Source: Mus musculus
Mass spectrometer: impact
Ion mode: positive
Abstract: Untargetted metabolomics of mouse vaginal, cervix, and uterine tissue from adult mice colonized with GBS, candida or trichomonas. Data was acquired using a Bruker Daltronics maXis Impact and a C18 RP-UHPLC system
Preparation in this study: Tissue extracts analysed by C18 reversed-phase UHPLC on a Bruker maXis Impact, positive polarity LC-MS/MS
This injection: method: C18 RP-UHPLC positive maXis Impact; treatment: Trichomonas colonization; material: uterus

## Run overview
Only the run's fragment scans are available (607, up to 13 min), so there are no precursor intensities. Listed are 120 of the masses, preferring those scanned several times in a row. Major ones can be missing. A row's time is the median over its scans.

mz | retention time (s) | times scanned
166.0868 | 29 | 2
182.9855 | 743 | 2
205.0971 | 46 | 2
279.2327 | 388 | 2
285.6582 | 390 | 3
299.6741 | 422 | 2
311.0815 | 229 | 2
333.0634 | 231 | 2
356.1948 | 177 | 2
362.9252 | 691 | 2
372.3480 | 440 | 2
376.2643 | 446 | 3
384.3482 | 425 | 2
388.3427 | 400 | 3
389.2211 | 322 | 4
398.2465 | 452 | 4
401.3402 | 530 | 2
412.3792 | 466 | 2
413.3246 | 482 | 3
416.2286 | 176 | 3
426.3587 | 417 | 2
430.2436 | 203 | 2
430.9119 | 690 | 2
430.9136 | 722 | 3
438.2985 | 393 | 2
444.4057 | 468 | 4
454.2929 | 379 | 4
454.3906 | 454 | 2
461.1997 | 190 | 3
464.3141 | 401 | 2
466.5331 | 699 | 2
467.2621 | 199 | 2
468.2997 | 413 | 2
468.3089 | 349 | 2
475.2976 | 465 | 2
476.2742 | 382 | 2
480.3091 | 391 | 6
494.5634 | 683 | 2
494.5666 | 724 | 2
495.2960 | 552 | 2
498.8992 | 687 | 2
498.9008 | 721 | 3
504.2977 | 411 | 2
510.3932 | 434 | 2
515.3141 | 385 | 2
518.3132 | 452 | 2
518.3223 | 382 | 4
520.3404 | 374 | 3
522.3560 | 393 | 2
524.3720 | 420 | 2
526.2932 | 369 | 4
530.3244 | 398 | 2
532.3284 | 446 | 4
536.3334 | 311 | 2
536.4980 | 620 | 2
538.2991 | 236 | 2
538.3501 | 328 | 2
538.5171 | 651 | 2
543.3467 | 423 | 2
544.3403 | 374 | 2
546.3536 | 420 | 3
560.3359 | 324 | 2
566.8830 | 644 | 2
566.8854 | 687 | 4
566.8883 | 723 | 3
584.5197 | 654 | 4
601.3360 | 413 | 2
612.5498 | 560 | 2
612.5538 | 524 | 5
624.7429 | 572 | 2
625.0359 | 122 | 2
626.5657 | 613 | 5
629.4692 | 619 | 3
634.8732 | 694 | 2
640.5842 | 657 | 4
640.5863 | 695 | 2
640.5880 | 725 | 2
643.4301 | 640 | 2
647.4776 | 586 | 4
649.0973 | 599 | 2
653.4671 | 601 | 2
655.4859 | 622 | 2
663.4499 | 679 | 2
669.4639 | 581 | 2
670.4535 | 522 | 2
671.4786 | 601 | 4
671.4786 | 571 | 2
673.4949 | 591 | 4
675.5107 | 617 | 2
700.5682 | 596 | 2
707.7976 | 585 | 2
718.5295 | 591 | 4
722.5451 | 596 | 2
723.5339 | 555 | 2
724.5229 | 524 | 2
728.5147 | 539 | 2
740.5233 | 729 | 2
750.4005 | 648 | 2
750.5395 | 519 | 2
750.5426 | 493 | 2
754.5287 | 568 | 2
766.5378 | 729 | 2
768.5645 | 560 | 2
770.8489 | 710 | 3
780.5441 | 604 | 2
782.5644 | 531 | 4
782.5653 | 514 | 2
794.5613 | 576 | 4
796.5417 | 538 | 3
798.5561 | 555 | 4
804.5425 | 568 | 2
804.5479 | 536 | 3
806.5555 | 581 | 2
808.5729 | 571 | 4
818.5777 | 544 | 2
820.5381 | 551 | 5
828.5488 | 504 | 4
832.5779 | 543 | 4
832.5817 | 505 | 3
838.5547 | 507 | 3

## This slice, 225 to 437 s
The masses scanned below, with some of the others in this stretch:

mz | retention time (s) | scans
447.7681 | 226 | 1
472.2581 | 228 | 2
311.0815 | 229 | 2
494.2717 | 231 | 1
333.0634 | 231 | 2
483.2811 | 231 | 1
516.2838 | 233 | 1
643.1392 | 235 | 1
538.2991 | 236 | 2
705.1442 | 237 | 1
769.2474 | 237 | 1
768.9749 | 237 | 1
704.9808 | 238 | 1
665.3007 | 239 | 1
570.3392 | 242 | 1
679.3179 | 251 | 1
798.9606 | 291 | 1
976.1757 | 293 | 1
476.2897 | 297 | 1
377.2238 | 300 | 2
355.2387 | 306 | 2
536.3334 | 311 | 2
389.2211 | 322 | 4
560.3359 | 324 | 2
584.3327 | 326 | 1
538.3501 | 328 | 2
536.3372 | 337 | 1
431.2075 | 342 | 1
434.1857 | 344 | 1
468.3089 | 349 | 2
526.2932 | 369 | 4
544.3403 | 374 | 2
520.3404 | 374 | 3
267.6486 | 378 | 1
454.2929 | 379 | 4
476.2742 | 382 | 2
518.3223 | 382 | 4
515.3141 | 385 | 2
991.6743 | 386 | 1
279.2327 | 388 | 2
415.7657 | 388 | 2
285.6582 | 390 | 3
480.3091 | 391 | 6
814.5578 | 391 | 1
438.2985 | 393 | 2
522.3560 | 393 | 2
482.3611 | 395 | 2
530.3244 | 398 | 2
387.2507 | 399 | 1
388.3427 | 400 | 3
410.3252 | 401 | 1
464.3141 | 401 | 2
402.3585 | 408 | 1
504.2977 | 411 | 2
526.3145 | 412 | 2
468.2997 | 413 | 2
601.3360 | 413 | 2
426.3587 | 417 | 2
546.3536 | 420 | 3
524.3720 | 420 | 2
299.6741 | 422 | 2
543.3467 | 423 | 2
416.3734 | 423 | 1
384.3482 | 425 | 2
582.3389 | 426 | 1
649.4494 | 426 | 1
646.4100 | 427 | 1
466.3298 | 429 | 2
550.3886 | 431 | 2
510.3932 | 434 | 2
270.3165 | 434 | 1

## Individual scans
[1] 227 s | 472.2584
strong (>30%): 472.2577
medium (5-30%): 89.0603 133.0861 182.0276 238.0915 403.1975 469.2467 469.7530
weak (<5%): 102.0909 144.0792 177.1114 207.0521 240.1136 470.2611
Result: By mass alone: 133.0861 C6H13O3+, 89.0603 C4H9O2+. Commonly read as 133.0861 (polyethylene glycol unit), 89.0603 (polyethylene glycol unit), though other structures fit. Formula: undetermined. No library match.

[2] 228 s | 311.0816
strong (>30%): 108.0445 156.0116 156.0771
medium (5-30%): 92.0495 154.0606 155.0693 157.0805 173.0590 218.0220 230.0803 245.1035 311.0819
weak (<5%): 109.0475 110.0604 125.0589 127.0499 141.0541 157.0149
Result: Likely Sulfadimethoxine, COc1cc(NS(=O)(=O)c2ccc(N)cc2)nc(OC)n1 (C12H14N4O4S, [M+H]+). Likely class: Benzene and substituted derivatives.
Chance of each structure for C12H14N4O4S [M+H]+:
  79% Sulfadimethoxine, COc1cc(NS(=O)(=O)c2ccc(N)cc2)nc(OC)n1
  9% sulphamoprine, COc1cc(OC)nc(NS(=O)(=O)c2ccc(N)cc2)n1
  5% Sulfadoxine, COc1ncnc(NS(=O)(=O)c2ccc(N)cc2)c1OC
  7% not listed
Assigned peaks:
  92.0495: C6H6N+ (*c1ccc(N)cc1)
  108.0445: C6H6NO+
  156.0116: C6H6NO2S+ (*S(=O)(=O)c1ccc(N)cc1)
  156.0771: C6H10N3O2+ (*Nc1cc(OC)nc(OC)n1)
  245.1035: C12H13N4O2+ (loss of H2O2S)
  311.0819: precursor

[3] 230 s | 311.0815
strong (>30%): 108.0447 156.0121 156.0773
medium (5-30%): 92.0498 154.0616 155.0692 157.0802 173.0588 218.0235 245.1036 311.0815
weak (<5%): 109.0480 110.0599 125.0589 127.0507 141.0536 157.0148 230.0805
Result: Likely Sulfadimethoxine, COc1cc(NS(=O)(=O)c2ccc(N)cc2)nc(OC)n1 (C12H14N4O4S, [M+H]+). Likely class: Benzene and substituted derivatives.
Chance of each structure for C12H14N4O4S [M+H]+:
  79% Sulfadimethoxine, COc1cc(NS(=O)(=O)c2ccc(N)cc2)nc(OC)n1
  9% sulphamoprine, COc1cc(OC)nc(NS(=O)(=O)c2ccc(N)cc2)n1
  5% Sulfadoxine, COc1ncnc(NS(=O)(=O)c2ccc(N)cc2)c1OC
  7% not listed
Assigned peaks:
  92.0498: C6H6N+ (*c1ccc(N)cc1)
  108.0447: C6H6NO+
  154.0616: C6H8N3O2+ (*Nc1cc(OC)nc(OC)n1)
  156.0121: C6H6NO2S+ (*S(=O)(=O)c1ccc(N)cc1)
  156.0773: C6H10N3O2+ (*Nc1cc(OC)nc(OC)n1)
  218.0235: C6H8N3O4S+ (*S(=O)(=O)Nc1cc(OC)nc(OC)n1)
  245.1036: C12H13N4O2+ (loss of H2O2S)
  311.0815: precursor

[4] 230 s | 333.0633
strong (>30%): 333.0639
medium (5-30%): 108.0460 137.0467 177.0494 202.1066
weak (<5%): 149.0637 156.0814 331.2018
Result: Comes out with scan 2, and the two masses fit one molecule, C12H14N4O4S, as [M+H]+ there and [M+Na]+ here. From this scan alone: Tentatively Sulfadoxine, COc1ncnc(NS(=O)(=O)c2ccc(N)cc2)c1OC (C12H14N4O4S, [M+Na]+).
Chance of each structure for C12H14N4O4S [M+Na]+:
  55% Sulfadoxine, COc1ncnc(NS(=O)(=O)c2ccc(N)cc2)c1OC
  45% not listed
Assigned peaks:
  137.0467: C5H5N4O+ (loss of C7H9NaO3S)
  156.0814: C11H10N+ (loss of CH4N3NaO4S)
  177.0494: C9H9N2S+ (loss of C3H5N2NaO4)
  333.0639: precursor

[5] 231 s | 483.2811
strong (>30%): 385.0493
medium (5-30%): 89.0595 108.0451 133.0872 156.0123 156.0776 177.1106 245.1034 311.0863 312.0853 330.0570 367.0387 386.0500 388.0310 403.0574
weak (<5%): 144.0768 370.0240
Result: By mass alone: 156.0776 C6H10N3O2+, 108.0451 C6H6NO+, 89.0595 C4H9O2+. Formula: undetermined. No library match.

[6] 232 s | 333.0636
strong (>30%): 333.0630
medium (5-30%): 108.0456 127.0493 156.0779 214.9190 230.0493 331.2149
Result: Elutes with scan 2, and the two masses fit one molecule, C12H14N4O4S, as [M+H]+ there and [M+Na]+ here. The ion is then C12H14N4NaO4S+.
Assigned peaks:
  108.0456: C6H6NO+
  230.0493: C9H12NO4S+ (loss of C3H2N3Na)
  333.0630: precursor

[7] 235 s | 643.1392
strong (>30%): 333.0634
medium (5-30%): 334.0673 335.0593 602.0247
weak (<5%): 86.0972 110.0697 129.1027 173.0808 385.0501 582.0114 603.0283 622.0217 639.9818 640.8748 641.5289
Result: Best ion formula, uncertain: C24H28N8NaO8S2+.

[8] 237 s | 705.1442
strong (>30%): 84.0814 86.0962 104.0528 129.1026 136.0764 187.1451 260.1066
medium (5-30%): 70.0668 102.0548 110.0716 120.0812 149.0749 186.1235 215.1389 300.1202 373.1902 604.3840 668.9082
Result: By mass alone: 136.0764 C8H10NO+, 129.1026 C6H13N2O+, 120.0812 C8H10N+, 110.0716 C5H8N3+, 102.0548 C4H8NO2+, 86.0962 C5H12N+, 84.0814 C5H10N+. Commonly read as 136.0764 (tyrosine immonium), 120.0812 (phenylalanine immonium), 110.0716 (histidine immonium), though other structures fit. Formula: undetermined. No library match.

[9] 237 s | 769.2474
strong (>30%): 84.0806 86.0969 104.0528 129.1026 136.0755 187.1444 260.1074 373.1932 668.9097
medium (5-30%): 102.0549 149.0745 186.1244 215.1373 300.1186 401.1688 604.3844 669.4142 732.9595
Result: By mass alone: 129.1026 C6H13N2O+, 102.0549 C4H8NO2+, 86.0969 C5H12N+, 84.0806 C5H10N+. Commonly read as 86.0969 (leucine or isoleucine immonium), 84.0806 (lysine or pipecolate immonium), though other structures fit. Formula: undetermined. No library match.

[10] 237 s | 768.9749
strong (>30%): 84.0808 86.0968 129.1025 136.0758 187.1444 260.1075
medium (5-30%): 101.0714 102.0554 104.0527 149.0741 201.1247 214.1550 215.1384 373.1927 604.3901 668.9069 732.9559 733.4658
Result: Precursor loses 2 H2O to 732.9559. By mass alone: 136.0758 C8H10NO+, 129.1025 C6H13N2O+, 102.0554 C4H8NO2+, 101.0714 C4H9N2O+, 86.0968 C5H12N+, 84.0808 C5H10N+. Commonly read as 136.0758 (tyrosine immonium), 86.0968 (leucine or isoleucine immonium), 84.0808 (lysine or pipecolate immonium), though other structures fit. Formula: undetermined. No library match.

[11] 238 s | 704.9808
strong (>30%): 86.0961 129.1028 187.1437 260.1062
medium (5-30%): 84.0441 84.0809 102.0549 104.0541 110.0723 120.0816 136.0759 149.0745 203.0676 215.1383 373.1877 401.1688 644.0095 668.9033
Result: By mass alone: 136.0759 C8H10NO+, 129.1028 C6H13N2O+, 120.0816 C8H10N+, 102.0549 C4H8NO2+, 86.0961 C5H12N+, 84.0809 C5H10N+, 84.0441 C4H6NO+. Commonly read as 136.0759 (tyrosine immonium), 120.0816 (phenylalanine immonium), 86.0961 (leucine or isoleucine immonium), though other structures fit. Formula: undetermined. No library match.

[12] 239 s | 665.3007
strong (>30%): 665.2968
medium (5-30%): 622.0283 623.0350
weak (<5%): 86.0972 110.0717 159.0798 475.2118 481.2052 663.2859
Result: By mass alone: 110.0717 C5H8N3+, 86.0972 C5H12N+. Commonly read as 110.0717 (histidine immonium), 86.0972 (leucine or isoleucine immonium), though other structures fit. Formula: undetermined. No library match.

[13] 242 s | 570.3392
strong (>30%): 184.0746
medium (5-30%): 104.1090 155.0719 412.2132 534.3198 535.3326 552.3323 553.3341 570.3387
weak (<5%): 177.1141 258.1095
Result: A weak lead: LPC 18:1;O3, C26H52NO10P, [M+H]+.
Assigned peaks:
  534.3198: C26H49NO8P+ (loss of 2 H2O)
  552.3323: C26H51NO9P+ (loss of H2O)
  570.3387: precursor

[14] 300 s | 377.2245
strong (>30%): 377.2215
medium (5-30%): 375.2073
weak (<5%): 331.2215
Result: Best ion formula, uncertain: C24H29N2O2+. This scan alone may not settle the call.

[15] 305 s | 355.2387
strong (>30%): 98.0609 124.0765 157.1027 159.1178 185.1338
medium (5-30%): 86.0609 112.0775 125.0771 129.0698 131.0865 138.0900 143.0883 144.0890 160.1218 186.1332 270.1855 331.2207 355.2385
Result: Best ion formula, uncertain: C22H31N2O2+.
Assigned peaks:
  86.0609: C4H8NO+
  98.0609: C5H8NO+
  124.0765: C7H10NO+
  129.0698: C10H9+
  131.0865: C10H11+
  159.1178: C12H15+ (loss of C10H16N2O2)
  185.1338: C14H17+ (loss of C8H14N2O2)
  270.1855: C18H24NO+ (loss of C4H7NO)
  355.2385: precursor

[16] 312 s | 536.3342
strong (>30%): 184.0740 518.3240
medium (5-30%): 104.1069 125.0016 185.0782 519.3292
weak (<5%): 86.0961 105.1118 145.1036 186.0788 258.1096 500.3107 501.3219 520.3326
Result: Likely formula C26H50NO8P ([M+H]+, ion C26H51NO8P+). Likely class: Glycerophospholipids.
Assigned peaks:
  104.1069: C5H14NO+
  518.3240: C26H49NO7P+ (loss of H2O)

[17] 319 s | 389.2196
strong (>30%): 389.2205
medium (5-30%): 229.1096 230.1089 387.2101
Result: Best ion formula, uncertain: C23H30N2NaO2+. This scan alone may not settle the call.

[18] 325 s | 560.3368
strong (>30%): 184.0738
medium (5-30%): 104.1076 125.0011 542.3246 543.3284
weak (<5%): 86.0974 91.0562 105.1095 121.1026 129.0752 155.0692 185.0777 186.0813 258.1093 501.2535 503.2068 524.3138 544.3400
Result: Likely formula C28H50NO8P ([M+H]+, ion C28H51NO8P+).
Assigned peaks:
  104.1076: C5H14NO+
  125.0011: C2H6O4P+
  542.3246: C28H49NO7P+ (loss of H2O)

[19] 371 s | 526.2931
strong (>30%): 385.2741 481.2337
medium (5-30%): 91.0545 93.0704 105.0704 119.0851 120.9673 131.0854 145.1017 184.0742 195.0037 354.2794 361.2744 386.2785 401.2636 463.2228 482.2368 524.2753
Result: Best ion formula, uncertain: C27H45NO7P+.

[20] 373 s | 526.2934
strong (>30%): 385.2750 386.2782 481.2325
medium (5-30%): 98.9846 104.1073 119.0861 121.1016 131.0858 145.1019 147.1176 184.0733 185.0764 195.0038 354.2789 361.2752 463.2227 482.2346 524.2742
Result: Best ion formula, uncertain: C27H45NO7P+.

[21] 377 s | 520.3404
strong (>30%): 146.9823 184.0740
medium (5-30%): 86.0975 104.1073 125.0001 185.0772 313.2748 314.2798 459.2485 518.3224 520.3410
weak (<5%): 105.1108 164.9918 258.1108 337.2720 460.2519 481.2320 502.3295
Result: A weak lead: LPC 18:2, C26H50NO7P, [M+H]+.
Assigned peaks:
  86.0975: C5H12N+
  104.1073: C5H14NO+
  125.0001: C2H6O4P+
  313.2748: C19H37O3+
  502.3295: C26H49NO6P+ (loss of H2O)
  520.3410: precursor

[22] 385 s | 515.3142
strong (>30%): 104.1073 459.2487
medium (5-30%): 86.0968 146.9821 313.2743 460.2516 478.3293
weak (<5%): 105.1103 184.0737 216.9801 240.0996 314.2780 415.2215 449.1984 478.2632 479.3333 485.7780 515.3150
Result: By mass alone: 104.1073 C5H14NO+, 86.0968 C5H12N+. Commonly read as 104.1073 (choline), though other structures fit. Formula: undetermined. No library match.

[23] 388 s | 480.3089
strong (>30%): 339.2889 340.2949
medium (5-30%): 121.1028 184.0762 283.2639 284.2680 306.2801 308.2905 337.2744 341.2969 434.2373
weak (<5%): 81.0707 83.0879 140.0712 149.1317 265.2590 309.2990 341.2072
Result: Composition C23H47NO7P+; not identified further.

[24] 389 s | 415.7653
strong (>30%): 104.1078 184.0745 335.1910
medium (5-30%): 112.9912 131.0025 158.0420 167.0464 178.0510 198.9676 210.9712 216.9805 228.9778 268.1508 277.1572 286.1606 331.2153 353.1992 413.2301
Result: By mass alone: 104.1078 C5H14NO+. Commonly read as 104.1078 (choline), though other structures fit. Formula: undetermined. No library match.

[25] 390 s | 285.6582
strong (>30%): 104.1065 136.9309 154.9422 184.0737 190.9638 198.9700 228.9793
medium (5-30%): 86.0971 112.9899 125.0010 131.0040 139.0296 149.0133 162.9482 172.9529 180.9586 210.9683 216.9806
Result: Likely inorganic or metal-containing ion. This scan alone may not settle the call.

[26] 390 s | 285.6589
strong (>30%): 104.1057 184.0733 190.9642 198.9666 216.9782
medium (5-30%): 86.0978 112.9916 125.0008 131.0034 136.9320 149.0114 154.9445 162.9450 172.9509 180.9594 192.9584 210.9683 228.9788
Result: Likely inorganic or metal-containing ion. This scan alone may not settle the call.

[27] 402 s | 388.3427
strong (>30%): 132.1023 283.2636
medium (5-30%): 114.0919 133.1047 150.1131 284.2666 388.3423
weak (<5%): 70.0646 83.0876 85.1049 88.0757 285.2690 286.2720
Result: Likely 2-[bis(2-hydroxyethyl)amino]ethyl hexadecanoate, CCCCCCCCCCCCCCCC(=O)OCCN(CCO)CCO or a close isomer (C22H45NO4, [M+H]+). Likely class: Fatty Acyls.
Assigned peaks:
  88.0757: C4H10NO+
  114.0919: C6H12NO+
  132.1023: C6H14NO2+
  150.1131: C6H16NO3+
  283.2636: C18H35O2+ (loss of C4H11NO2)
  388.3423: precursor

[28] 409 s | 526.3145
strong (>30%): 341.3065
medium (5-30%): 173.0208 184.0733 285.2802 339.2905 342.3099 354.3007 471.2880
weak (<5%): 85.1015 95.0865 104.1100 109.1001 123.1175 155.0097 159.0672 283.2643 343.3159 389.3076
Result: A weak lead: LPS 18:0, C24H48NO9P, [M+H]+.
Assigned peaks:
  95.0865: C7H11+
  173.0208: C3H10O6P+
  285.2802: C18H37O2+
  339.2905: C21H39O3+ (loss of C3H10NO6P)
  341.3065: C21H41O3+ (loss of C3H8NO6P)
  354.3007: C21H40NO3+ (loss of C3H9O6P)

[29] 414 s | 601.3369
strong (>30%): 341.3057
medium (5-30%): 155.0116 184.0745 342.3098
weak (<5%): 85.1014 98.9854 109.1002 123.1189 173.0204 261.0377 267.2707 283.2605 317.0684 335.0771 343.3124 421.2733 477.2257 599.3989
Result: A weak lead: LPI 18:0, C27H53O12P, [M+H]+. This scan alone may not settle the call.
Assigned peaks:
  155.0116: C3H8O5P+
  341.3057: C21H41O3+

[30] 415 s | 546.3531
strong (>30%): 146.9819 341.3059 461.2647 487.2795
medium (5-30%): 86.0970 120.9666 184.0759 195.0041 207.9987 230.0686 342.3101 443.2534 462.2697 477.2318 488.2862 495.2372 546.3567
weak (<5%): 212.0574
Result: Probably LPC 18:0, C26H54NO7P, as [M+Na]+.
Assigned peaks:
  86.0970: C5H12N+
  146.9819: C2H5NaO4P+
  195.0041: C3H9NaO6P+
  207.9987: C3H8NNaO6P+
  341.3059: C21H41O3+
  443.2534: C21H41NaO6P+ (loss of C5H13NO)
  461.2647: C21H43NaO7P+ (loss of C5H11N)
  487.2795: C23H45NaO7P+ (loss of C3H9N)
  546.3567: precursor

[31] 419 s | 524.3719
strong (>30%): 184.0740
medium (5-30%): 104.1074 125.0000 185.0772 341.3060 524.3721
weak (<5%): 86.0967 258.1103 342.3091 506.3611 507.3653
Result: Elutes with scan 30, and together they fit one molecule, C26H54NO7P, as [M+Na]+ there and [M+H]+ here. Fragments are those of a lysophosphatidylcholine. Mass fits LPC 18:0, C26H54NO7P, as [M+H]+.
Assigned peaks:
  104.1074: C5H14NO+
  125.0000: C2H6O4P+
  341.3060: C21H41O3+ (loss of C5H14NO4P)
  524.3721: precursor

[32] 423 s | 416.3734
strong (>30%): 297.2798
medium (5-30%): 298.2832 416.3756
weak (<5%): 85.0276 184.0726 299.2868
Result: Best ion formula, uncertain: C24H50NO4+.
Chance of each structure for C24H50NO4 [M]+:
  11% CCCCCCCCCCCCCCCCC(=O)OCC[N+](C)(CCO)CCO (in silico)
  89% not listed
Assigned peaks:
  297.2798: C19H37O2+ (loss of C5H13NO2)
  416.3756: precursor

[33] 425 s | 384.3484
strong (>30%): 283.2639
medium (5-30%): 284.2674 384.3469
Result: Best ion formula, uncertain: C23H46NO3+.
Assigned peaks:
  283.2639: C18H35O2+ (loss of C5H11NO)
  384.3469: precursor

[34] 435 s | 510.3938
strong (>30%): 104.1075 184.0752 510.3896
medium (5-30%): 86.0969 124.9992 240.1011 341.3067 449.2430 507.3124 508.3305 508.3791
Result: By mass alone: 104.1075 C5H14NO+, 86.0969 C5H12N+. Commonly read as 104.1075 (choline), though other structures fit. Formula: undetermined. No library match.

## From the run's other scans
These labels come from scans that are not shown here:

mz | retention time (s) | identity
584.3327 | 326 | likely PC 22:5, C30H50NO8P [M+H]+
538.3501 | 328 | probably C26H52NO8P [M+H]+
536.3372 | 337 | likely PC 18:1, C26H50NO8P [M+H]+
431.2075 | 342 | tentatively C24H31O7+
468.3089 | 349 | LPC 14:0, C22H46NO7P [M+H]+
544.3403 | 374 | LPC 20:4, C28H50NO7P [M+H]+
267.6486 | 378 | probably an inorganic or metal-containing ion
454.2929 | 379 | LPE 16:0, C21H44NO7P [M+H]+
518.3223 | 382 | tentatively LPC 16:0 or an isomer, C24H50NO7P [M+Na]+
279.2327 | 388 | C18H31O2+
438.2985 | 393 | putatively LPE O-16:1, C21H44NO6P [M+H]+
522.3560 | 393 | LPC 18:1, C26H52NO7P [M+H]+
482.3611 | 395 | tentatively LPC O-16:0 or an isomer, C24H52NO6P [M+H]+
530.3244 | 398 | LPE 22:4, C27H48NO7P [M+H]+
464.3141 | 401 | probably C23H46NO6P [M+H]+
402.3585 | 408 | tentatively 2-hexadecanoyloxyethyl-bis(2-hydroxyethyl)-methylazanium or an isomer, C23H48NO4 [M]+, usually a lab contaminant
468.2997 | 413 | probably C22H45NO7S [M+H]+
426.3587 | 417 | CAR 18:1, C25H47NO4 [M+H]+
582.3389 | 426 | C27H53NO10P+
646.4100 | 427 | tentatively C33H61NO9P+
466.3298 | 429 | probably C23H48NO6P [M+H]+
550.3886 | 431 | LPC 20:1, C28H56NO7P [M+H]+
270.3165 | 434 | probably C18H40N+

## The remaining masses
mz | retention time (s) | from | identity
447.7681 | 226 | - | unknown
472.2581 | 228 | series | likely a PEG-type polymer or detergent, in a series 44.026 Da apart in neutral mass
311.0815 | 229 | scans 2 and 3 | likely Sulfadimethoxine, C12H14N4O4S [M+H]+, often an added standard
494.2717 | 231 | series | likely a PEG-type polymer or detergent, in a series 44.026 Da apart in neutral mass
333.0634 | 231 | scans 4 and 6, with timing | tentatively Sulfadoxine, C12H14N4O4S [M+Na]+, often an added standard, though it may just be [M+Na]+ of the molecule that gives 311.0815 (likely Sulfadimethoxine), often an added standard
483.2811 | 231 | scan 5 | unknown
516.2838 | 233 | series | likely a PEG-type polymer or detergent, in a series 44.026 Da apart in neutral mass
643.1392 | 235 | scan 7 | tentatively C24H28N8NaO8S2+
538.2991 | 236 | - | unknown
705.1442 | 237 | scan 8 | unknown
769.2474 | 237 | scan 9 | unknown
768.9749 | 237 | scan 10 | unknown
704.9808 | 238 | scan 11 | unknown
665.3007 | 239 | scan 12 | unknown
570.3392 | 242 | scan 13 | tentatively LPC 18:1;O3, C26H52NO10P [M+H]+
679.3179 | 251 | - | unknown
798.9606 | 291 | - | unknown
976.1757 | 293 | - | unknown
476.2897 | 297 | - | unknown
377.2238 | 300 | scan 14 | tentatively C24H29N2O2+
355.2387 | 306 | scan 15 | tentatively C22H31N2O2+
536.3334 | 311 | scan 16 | probably C26H50NO8P [M+H]+
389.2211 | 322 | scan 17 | tentatively C23H30N2NaO2+
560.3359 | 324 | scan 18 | probably C28H50NO8P [M+H]+
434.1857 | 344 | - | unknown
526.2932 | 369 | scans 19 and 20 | tentatively C27H45NO7P+
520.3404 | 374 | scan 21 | tentatively LPC 18:2, C26H50NO7P [M+H]+
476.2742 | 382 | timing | probably [M+Na]+ of the molecule that gives 454.2929 (LPE 16:0)
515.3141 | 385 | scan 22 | unknown
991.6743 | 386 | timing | probably [2M+H]+ of the molecule that gives 518.3223 (tentatively LPC 16:0 or an isomer)
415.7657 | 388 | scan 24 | unknown
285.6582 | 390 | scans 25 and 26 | probably an inorganic or metal-containing ion
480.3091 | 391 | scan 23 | probably C23H47NO7P+
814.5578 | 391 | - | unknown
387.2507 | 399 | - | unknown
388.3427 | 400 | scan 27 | likely 2-[bis(2-hydroxyethyl)amino]ethyl hexadecanoate or an isomer, C22H45NO4 [M+H]+, usually a lab contaminant
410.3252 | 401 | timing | probably [M+Na]+ of the molecule that gives 388.3427 (C22H45NO4), usually a lab contaminant
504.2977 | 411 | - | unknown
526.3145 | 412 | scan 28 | tentatively LPS 18:0, C24H48NO9P [M+H]+
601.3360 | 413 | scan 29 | tentatively LPI 18:0, C27H53O12P [M+H]+
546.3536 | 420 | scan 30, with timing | probably [M+Na]+ of the molecule that gives 524.3720 (LPC 18:0)
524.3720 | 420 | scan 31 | LPC 18:0, C26H54NO7P [M+H]+
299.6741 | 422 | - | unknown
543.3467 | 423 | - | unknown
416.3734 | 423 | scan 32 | tentatively C24H50NO4+
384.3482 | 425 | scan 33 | tentatively C23H46NO3+
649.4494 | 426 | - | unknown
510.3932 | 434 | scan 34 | unknown

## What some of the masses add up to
- At 379 s, 2 masses probably come from one molecule, LPE 16:0 (C21H44NO7P): 454.2929 [M+H]+ and 476.2742 [M+Na]+.
- At 382 s, 2 masses probably come from one molecule, tentatively LPC 16:0 or an isomer (C24H50NO7P): 518.3223 [M+Na]+ and 991.6743 [2M+H]+.
- At 400 s, 2 masses probably come from one molecule, likely 2-[bis(2-hydroxyethyl)amino]ethyl hexadecanoate or an isomer (C22H45NO4), usually a lab contaminant: 388.3427 [M+H]+ and 410.3252 [M+Na]+.
- At 420 s, 2 masses probably come from one molecule, LPC 18:0 (C26H54NO7P): 524.3720 [M+H]+ and 546.3536 [M+Na]+.